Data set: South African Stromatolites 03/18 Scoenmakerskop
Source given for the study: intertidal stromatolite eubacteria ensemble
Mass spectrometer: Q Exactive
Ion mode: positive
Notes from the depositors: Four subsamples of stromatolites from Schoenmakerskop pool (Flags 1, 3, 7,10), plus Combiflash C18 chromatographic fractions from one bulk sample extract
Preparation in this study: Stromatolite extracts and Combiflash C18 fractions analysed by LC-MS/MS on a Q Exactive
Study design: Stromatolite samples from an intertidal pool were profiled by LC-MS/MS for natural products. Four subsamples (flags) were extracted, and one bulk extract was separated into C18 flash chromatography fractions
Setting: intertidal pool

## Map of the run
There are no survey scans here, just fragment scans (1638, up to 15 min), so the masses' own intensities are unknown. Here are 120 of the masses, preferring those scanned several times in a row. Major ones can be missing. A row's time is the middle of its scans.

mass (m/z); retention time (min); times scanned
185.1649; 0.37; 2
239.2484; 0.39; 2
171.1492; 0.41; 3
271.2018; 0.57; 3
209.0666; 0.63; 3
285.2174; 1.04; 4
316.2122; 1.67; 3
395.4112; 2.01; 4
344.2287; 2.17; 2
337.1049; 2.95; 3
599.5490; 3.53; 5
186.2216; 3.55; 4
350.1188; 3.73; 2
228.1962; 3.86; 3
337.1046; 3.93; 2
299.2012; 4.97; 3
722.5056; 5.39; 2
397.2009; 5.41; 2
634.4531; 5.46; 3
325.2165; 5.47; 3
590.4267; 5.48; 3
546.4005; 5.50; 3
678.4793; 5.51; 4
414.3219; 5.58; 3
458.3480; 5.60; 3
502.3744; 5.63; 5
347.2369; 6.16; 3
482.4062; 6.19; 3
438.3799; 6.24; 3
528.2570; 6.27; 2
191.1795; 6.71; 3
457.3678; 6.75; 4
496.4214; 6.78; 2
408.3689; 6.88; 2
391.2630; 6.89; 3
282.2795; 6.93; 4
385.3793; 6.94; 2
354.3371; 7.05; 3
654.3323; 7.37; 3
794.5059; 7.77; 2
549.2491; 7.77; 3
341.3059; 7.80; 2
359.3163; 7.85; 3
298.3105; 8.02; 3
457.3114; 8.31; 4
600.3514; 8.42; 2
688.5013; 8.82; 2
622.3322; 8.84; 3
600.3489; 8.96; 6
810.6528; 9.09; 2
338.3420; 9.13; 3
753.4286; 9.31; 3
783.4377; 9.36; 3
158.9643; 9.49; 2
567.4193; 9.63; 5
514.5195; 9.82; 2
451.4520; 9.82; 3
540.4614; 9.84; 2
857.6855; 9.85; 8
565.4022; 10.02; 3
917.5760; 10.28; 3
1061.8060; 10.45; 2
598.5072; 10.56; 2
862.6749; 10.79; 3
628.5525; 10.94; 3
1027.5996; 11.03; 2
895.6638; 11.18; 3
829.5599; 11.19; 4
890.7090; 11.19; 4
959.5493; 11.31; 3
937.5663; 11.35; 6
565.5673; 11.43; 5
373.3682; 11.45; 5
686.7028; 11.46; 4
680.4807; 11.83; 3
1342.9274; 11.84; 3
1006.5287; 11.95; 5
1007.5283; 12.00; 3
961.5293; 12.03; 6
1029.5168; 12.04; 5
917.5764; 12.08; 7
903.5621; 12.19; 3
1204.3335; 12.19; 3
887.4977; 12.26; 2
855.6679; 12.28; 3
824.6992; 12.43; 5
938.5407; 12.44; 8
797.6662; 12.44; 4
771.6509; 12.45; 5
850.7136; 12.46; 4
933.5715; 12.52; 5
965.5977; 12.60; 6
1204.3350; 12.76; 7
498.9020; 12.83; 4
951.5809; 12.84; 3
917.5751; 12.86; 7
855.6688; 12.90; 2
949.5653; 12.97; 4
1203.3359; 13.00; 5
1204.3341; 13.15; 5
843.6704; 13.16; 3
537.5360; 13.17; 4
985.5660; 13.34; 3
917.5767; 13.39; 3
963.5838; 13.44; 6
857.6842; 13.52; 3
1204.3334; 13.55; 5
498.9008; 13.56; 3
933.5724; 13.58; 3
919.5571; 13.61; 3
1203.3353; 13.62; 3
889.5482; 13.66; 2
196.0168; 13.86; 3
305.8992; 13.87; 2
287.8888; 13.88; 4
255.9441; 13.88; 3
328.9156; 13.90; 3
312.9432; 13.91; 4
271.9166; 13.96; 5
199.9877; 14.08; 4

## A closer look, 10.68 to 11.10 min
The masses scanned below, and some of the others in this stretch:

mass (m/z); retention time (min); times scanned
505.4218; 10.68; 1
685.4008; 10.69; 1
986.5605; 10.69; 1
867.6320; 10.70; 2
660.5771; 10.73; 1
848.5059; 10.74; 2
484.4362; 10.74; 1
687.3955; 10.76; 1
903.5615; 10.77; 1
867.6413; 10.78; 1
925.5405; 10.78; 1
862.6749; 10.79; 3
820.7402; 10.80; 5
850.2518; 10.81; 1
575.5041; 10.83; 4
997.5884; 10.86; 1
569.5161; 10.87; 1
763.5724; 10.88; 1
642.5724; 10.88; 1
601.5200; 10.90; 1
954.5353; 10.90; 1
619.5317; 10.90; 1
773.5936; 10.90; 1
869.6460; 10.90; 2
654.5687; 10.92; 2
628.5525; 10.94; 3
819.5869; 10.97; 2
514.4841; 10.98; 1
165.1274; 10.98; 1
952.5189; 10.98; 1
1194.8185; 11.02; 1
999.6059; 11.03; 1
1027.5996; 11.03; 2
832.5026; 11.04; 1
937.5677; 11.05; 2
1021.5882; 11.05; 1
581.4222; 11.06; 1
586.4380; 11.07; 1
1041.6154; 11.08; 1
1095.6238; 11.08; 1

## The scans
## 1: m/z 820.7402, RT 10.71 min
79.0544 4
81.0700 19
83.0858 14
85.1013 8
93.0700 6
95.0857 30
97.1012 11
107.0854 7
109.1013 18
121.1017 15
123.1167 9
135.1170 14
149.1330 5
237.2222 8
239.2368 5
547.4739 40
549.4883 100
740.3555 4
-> triacylglycerol; TG 48:2; C51H94O6; [M+NH4]+.
Fragment ions: 549.4883 C35H65O4+ | 547.4739 C35H63O4+ | 239.2368 C16H31O+ | 237.2222 C16H29O+ | 149.1330 C11H17+ | 135.1170 C10H15+ | 123.1167 C9H15+ | 121.1017 C9H13+ | 109.1013 C8H13+ | 107.0854 C8H11+ | 97.1012 C7H13+ | 95.0857 C7H11+ | 93.0700 C7H9+ | 85.1013 C6H13+ | 83.0858 C6H11+ | 81.0700 C6H9+ | 79.0544 C6H7+

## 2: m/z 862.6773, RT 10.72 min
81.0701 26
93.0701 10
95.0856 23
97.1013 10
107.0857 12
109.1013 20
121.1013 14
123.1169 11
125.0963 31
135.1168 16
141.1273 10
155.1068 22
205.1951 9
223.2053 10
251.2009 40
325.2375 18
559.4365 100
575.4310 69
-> Fragments with one fitting formula: 155.1068 C9H15O2+, 141.1273 C9H17O+, 135.1168 C10H15+, 125.0963 C8H13O+, 123.1169 C9H15+, 121.1013 C9H13+, 109.1013 C8H13+, 107.0857 C8H11+, 97.1013 C7H13+, 95.0856 C7H11+, 93.0701 C7H9+, 81.0701 C6H9+.

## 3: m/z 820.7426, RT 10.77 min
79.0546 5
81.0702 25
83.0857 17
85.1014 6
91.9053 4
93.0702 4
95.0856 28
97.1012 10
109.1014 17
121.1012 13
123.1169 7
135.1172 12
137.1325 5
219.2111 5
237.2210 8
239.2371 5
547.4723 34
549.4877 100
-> Lipid: TG 48:2 (C51H94O6, [M+NH4]+).
Fragment ions: 549.4877 C35H65O4+ | 547.4723 C35H63O4+ | 239.2371 C16H31O+ | 237.2210 C16H29O+ | 219.2111 C16H27+ | 137.1325 C10H17+ | 135.1172 C10H15+ | 123.1169 C9H15+ | 121.1012 C9H13+ | 109.1014 C8H13+ | 97.1012 C7H13+ | 95.0856 C7H11+ | 93.0702 C7H9+ | 85.1014 C6H13+ | 83.0857 C6H11+ | 81.0702 C6H9+ | 79.0546 C6H7+

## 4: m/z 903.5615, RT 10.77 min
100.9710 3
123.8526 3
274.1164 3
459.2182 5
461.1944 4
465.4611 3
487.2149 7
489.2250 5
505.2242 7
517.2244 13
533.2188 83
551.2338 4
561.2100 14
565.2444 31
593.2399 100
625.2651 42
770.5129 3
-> Best ion formula, uncertain: C55H75N4O7+. Likely class: Tetrapyrroles and derivatives.
Fragment ions: 625.2651 C35H37N4O7+ | 593.2399 C34H33N4O6+ | 565.2444 C33H33N4O5+ | 533.2188 C32H29N4O4+

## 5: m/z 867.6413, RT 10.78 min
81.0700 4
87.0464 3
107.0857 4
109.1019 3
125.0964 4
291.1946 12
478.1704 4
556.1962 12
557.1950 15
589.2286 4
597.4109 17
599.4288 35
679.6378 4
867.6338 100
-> Fragments with one fitting formula: 125.0964 C8H13O+, 109.1019 C8H13+, 107.0857 C8H11+, 81.0700 C6H9+.

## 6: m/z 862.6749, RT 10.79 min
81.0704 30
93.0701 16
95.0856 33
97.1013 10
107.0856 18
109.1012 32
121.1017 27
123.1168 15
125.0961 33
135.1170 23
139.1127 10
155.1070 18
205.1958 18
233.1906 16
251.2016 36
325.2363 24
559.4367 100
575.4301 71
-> Fragments with one fitting formula: 155.1070 C9H15O2+, 135.1170 C10H15+, 125.0961 C8H13O+, 123.1168 C9H15+, 121.1017 C9H13+, 109.1012 C8H13+, 107.0856 C8H11+, 97.1013 C7H13+, 95.0856 C7H11+, 93.0701 C7H9+, 81.0704 C6H9+.

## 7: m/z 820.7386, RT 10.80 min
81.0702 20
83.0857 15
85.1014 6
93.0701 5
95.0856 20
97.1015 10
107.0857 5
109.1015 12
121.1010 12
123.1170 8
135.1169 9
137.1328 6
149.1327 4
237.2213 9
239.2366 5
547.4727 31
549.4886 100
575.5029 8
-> [M+NH4]+ of TG 48:2, C51H94O6 (rule-based lipid annotation).
Fragment ions: 575.5029 C37H67O4+ | 549.4886 C35H65O4+ | 547.4727 C35H63O4+ | 239.2366 C16H31O+ | 237.2213 C16H29O+ | 137.1328 C10H17+ | 135.1169 C10H15+ | 123.1170 C9H15+ | 121.1010 C9H13+ | 109.1015 C8H13+ | 107.0857 C8H11+ | 97.1015 C7H13+ | 95.0856 C7H11+ | 93.0701 C7H9+ | 85.1014 C6H13+ | 83.0857 C6H11+ | 81.0702 C6H9+

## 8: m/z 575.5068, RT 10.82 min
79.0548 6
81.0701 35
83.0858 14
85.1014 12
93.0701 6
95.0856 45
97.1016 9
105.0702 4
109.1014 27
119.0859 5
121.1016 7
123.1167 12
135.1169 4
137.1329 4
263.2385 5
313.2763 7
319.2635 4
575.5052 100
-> Fragments with one fitting formula: 137.1329 C10H17+, 135.1169 C10H15+, 123.1167 C9H15+, 121.1016 C9H13+, 119.0859 C9H11+, 109.1014 C8H13+, 105.0702 C8H9+, 97.1016 C7H13+, 95.0856 C7H11+, 93.0701 C7H9+, 85.1014 C6H13+, 83.0858 C6H11+, 81.0701 C6H9+, 79.0548 C6H7+.

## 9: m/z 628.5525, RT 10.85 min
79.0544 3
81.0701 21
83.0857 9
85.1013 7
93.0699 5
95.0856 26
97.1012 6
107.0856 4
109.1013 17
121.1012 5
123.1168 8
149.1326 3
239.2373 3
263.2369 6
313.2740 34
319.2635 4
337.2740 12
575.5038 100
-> Best ion formula, uncertain: C37H74NO6+.
Fragment ions: 575.5038 C37H67O4+ (loss of 2 H2O + NH3) | 337.2740 C21H37O3+ | 319.2635 C21H35O2+ | 313.2740 C19H37O3+ | 263.2369 C18H31O+ | 123.1168 C9H15+ | 121.1012 C9H13+ | 109.1013 C8H13+ | 107.0856 C8H11+ | 97.1012 C7H13+ | 95.0856 C7H11+ | 93.0699 C7H9+ | 85.1013 C6H13+ | 83.0857 C6H11+ | 81.0701 C6H9+

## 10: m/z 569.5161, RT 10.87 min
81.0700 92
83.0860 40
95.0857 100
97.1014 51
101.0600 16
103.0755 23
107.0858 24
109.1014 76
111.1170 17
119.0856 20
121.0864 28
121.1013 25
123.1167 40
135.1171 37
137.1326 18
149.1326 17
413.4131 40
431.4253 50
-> Best ion formula, uncertain: C35H69O5+.
Fragment ions: 149.1326 C11H17+ | 137.1326 C10H17+ | 135.1171 C10H15+ | 123.1167 C9H15+ | 121.1013 C9H13+ | 121.0864 C5H13O3+ | 119.0856 C9H11+ | 111.1170 C8H15+ | 109.1014 C8H13+ | 107.0858 C8H11+ | 103.0755 C5H11O2+ | 101.0600 C5H9O2+ | 97.1014 C7H13+ | 95.0857 C7H11+ | 83.0860 C6H11+ | 81.0700 C6H9+

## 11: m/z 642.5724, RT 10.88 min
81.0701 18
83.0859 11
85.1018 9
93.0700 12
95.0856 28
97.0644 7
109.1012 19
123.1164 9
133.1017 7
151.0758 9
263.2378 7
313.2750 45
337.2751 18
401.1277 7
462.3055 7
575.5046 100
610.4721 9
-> Fragments with one fitting formula: 151.0758 C9H11O2+, 133.1017 C10H13+, 123.1164 C9H15+, 109.1012 C8H13+, 95.0856 C7H11+, 93.0700 C7H9+, 85.1018 C6H13+, 83.0859 C6H11+, 81.0701 C6H9+.

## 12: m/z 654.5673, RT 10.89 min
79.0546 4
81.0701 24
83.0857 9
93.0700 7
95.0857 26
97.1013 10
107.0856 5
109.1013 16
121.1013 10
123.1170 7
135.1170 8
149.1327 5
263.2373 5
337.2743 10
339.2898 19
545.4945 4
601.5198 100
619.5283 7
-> C39H76NO6+; most likely C39H72O6 as [M+NH4]+. No structure assigned.
Fragment ions: 619.5283 C39H71O5+ (loss of H2O + NH3) | 601.5198 C39H69O4+ (loss of 2 H2O + NH3) | 339.2898 C21H39O3+ | 337.2743 C21H37O3+ | 263.2373 C18H31O+ | 149.1327 C11H17+ | 135.1170 C10H15+ | 123.1170 C9H15+ | 121.1013 C9H13+ | 109.1013 C8H13+ | 107.0856 C8H11+ | 97.1013 C7H13+ | 95.0857 C7H11+ | 93.0700 C7H9+ | 83.0857 C6H11+ | 81.0701 C6H9+ | 79.0546 C6H7+

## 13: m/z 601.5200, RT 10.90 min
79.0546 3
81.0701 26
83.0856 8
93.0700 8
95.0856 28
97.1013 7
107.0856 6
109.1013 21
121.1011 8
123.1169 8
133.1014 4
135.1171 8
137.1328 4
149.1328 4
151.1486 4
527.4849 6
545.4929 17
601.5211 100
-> Elutes with scan 12, and the two masses fit one molecule, C39H72O6, as [M+NH4]+ there and [M+H-2H2O]+ here. So this ion is probably C39H69O4+.
Fragment ions: 601.5211 precursor | 545.4929 C36H65O3+ (loss of C3H4O) | 527.4849 C36H63O2+ (loss of C3H6O2) | 151.1486 C11H19+ | 149.1328 C11H17+ | 137.1328 C10H17+ | 135.1171 C10H15+ | 133.1014 C10H13+ | 123.1169 C9H15+ | 121.1011 C9H13+ | 109.1013 C8H13+ | 107.0856 C8H11+ | 97.1013 C7H13+ | 95.0856 C7H11+ | 93.0700 C7H9+ | 83.0856 C6H11+ | 81.0701 C6H9+ | 79.0546 C6H7+

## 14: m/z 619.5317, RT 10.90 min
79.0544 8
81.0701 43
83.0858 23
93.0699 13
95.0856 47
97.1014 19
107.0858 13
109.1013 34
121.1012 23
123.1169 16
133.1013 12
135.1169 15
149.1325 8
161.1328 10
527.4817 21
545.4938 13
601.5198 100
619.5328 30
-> Comes out with scan 12, and together they fit one molecule, C39H72O6, as [M+NH4]+ there and [M+H-H2O]+ here. The ion is then C39H71O5+.
Fragment ions: 619.5328 precursor | 601.5198 C39H69O4+ (loss of H2O) | 545.4938 C36H65O3+ (loss of C3H6O2) | 527.4817 C36H63O2+ (loss of C3H8O3) | 161.1328 C12H17+ | 149.1325 C11H17+ | 135.1169 C10H15+ | 133.1013 C10H13+ | 123.1169 C9H15+ | 121.1012 C9H13+ | 109.1013 C8H13+ | 107.0858 C8H11+ | 97.1014 C7H13+ | 95.0856 C7H11+ | 93.0699 C7H9+ | 83.0858 C6H11+ | 81.0701 C6H9+ | 79.0544 C6H7+

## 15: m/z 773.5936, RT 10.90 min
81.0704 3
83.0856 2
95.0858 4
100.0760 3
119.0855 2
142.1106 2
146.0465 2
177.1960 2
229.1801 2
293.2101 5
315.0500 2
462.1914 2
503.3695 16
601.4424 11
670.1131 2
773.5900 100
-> Fragments with one fitting formula: 146.0465 C6H4N5+, 119.0855 C9H11+, 100.0760 C5H10NO+, 95.0858 C7H11+, 83.0856 C6H11+, 81.0704 C6H9+.

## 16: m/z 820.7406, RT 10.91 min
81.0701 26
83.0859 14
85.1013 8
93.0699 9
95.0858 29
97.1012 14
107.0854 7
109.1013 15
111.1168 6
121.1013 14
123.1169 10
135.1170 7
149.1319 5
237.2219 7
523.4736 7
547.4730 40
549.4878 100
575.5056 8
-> Lipid: TG 48:2 (C51H94O6, [M+NH4]+).
Fragment ions: 575.5056 C37H67O4+ | 549.4878 C35H65O4+ | 547.4730 C35H63O4+ | 523.4736 C33H63O4+ | 237.2219 C16H29O+ | 149.1319 C11H17+ | 135.1170 C10H15+ | 123.1169 C9H15+ | 121.1013 C9H13+ | 111.1168 C8H15+ | 109.1013 C8H13+ | 107.0854 C8H11+ | 97.1012 C7H13+ | 95.0858 C7H11+ | 93.0699 C7H9+ | 85.1013 C6H13+ | 83.0859 C6H11+ | 81.0701 C6H9+

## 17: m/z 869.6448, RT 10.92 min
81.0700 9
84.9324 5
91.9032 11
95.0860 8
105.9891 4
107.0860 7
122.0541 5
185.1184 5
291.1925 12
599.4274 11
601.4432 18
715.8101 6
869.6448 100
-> Fragments with one fitting formula: 107.0860 C8H11+, 95.0860 C7H11+, 81.0700 C6H9+.

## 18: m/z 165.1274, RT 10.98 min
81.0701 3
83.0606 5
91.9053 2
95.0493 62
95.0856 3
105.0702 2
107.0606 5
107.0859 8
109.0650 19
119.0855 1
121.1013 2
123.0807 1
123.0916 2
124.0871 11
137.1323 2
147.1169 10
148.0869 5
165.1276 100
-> Composition C11H17O+; not identified further.
Fragment ions: 165.1276 precursor | 147.1169 C11H15+ (loss of H2O) | 109.0650 C7H9O+ (loss of C4H8) | 107.0859 C8H11+ (loss of C3H6O) | 95.0856 C7H11+ (loss of C4H6O) | 95.0493 C6H7O+ (loss of C5H10) | 81.0701 C6H9+ (loss of C5H8O)

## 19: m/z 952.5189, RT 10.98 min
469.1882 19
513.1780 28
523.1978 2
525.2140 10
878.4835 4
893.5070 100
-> Best ion formula, uncertain: C51H79KNO13+.
Fragment ions: 893.5070 C49H76KNO11+• | 525.2140 C29H33O9+ | 513.1780 C27H29O10+

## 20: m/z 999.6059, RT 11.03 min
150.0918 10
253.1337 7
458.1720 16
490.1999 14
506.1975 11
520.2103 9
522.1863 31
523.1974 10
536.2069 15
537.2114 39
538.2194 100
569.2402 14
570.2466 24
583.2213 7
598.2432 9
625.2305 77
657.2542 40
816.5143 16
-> Fragments with one fitting formula: 150.0918 C9H12NO+.

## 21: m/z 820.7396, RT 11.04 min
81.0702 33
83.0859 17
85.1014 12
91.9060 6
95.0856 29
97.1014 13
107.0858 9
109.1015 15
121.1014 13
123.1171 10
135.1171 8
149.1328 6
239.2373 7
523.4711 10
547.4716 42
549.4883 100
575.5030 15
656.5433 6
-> [M+NH4]+ of TG 48:2, C51H94O6 (rule-based lipid annotation). Sum composition; the individual chains are not resolved.
Fragment ions: 575.5030 C37H67O4+ | 549.4883 C35H65O4+ | 547.4716 C35H63O4+ | 523.4711 C33H63O4+ | 239.2373 C16H31O+ | 149.1328 C11H17+ | 135.1171 C10H15+ | 123.1171 C9H15+ | 121.1014 C9H13+ | 109.1015 C8H13+ | 107.0858 C8H11+ | 97.1014 C7H13+ | 95.0856 C7H11+ | 85.1014 C6H13+ | 83.0859 C6H11+ | 81.0702 C6H9+

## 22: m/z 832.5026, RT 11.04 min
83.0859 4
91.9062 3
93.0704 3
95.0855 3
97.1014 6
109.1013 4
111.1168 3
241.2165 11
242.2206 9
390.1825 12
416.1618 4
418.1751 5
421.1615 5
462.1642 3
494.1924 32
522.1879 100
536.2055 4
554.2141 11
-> Best ion formula, uncertain: C38H70N7O13+. This spectrum alone may not be enough to confirm it.

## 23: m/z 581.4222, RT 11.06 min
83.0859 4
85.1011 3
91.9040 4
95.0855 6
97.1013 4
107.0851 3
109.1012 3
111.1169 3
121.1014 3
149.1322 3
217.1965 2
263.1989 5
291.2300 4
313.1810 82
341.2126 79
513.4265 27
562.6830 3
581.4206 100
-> Fragments with one fitting formula: 97.1013 C7H13+, 95.0855 C7H11+, 83.0859 C6H11+.

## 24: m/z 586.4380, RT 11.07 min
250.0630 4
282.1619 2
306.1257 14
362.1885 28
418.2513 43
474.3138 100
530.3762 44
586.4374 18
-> C36H61NO3P+; most likely C36H60NO3P as [M+H]+. No structure assigned. Likely class: Benzene and substituted derivatives.
Fragment ions: 586.4374 precursor | 530.3762 C32H53NO3P+ (loss of C4H8) | 474.3138 C28H45NO3P+ (loss of C8H16) | 418.2513 C24H37NO3P+ (loss of C12H24) | 362.1885 C20H29NO3P+ | 306.1257 C16H21NO3P+
Candidates for C36H60NO3P [M+H]+, with the chance of each: CCCCN(CCCC)P(=O)(Oc1ccc(C(C)(C)C)cc1C(C)(C)C)Oc1ccc(C(C)(C)C)cc1C(C)(C)C (in silico): 0.11 | CC(C)(C)c1cc(C(C)(C)C)c(OP(N)(=O)Oc2c(C(C)(C)C)cc(C(C)(C)C)cc2C(C)(C)C)c(C(C)(C)C)c1 (in silico): 0.03 | not listed: 0.86

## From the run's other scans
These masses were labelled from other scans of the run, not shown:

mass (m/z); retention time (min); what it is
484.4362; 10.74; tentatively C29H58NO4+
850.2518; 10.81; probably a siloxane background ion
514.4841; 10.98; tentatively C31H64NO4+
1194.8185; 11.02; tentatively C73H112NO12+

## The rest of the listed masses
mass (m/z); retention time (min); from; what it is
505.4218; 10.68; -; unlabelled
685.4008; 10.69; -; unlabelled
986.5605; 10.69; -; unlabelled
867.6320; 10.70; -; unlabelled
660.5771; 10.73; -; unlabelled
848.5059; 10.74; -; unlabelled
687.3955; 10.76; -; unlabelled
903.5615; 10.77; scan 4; tentatively C55H75N4O7+
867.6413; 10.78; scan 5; unlabelled
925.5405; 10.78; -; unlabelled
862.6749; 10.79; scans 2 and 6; unlabelled
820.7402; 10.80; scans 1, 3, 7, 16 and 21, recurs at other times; TG 48:2, C51H94O6 [M+NH4]+ (perhaps background, or a peak's tail)
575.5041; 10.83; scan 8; unlabelled
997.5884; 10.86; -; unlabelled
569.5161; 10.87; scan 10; tentatively C35H69O5+
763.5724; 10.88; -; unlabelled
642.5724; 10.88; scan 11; unlabelled
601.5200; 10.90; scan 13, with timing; probably [M+H-2H2O]+ of the molecule that gives 654.5687 (C39H72O6)
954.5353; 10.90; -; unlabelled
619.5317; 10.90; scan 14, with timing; probably [M+H-H2O]+ of the molecule that gives 654.5687 (C39H72O6)
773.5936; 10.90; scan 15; unlabelled
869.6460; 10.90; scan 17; unlabelled
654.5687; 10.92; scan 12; probably C39H72O6 [M+NH4]+
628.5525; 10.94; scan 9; tentatively C37H74NO6+
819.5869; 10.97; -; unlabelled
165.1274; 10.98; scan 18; C11H17O+
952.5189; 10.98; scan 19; tentatively C51H79KNO13+
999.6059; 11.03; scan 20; unlabelled
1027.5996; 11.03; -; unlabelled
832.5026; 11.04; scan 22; tentatively C38H70N7O13+
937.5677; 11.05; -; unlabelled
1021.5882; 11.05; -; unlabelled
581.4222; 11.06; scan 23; unlabelled
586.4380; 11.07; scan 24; probably C36H60NO3P [M+H]+
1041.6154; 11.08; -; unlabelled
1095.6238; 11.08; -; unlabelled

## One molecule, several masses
- At 10.92 min, 3 masses probably come from one molecule, C39H72O6: 654.5687 [M+NH4]+, 619.5317 [M+H-H2O]+ and 601.5200 [M+H-2H2O]+.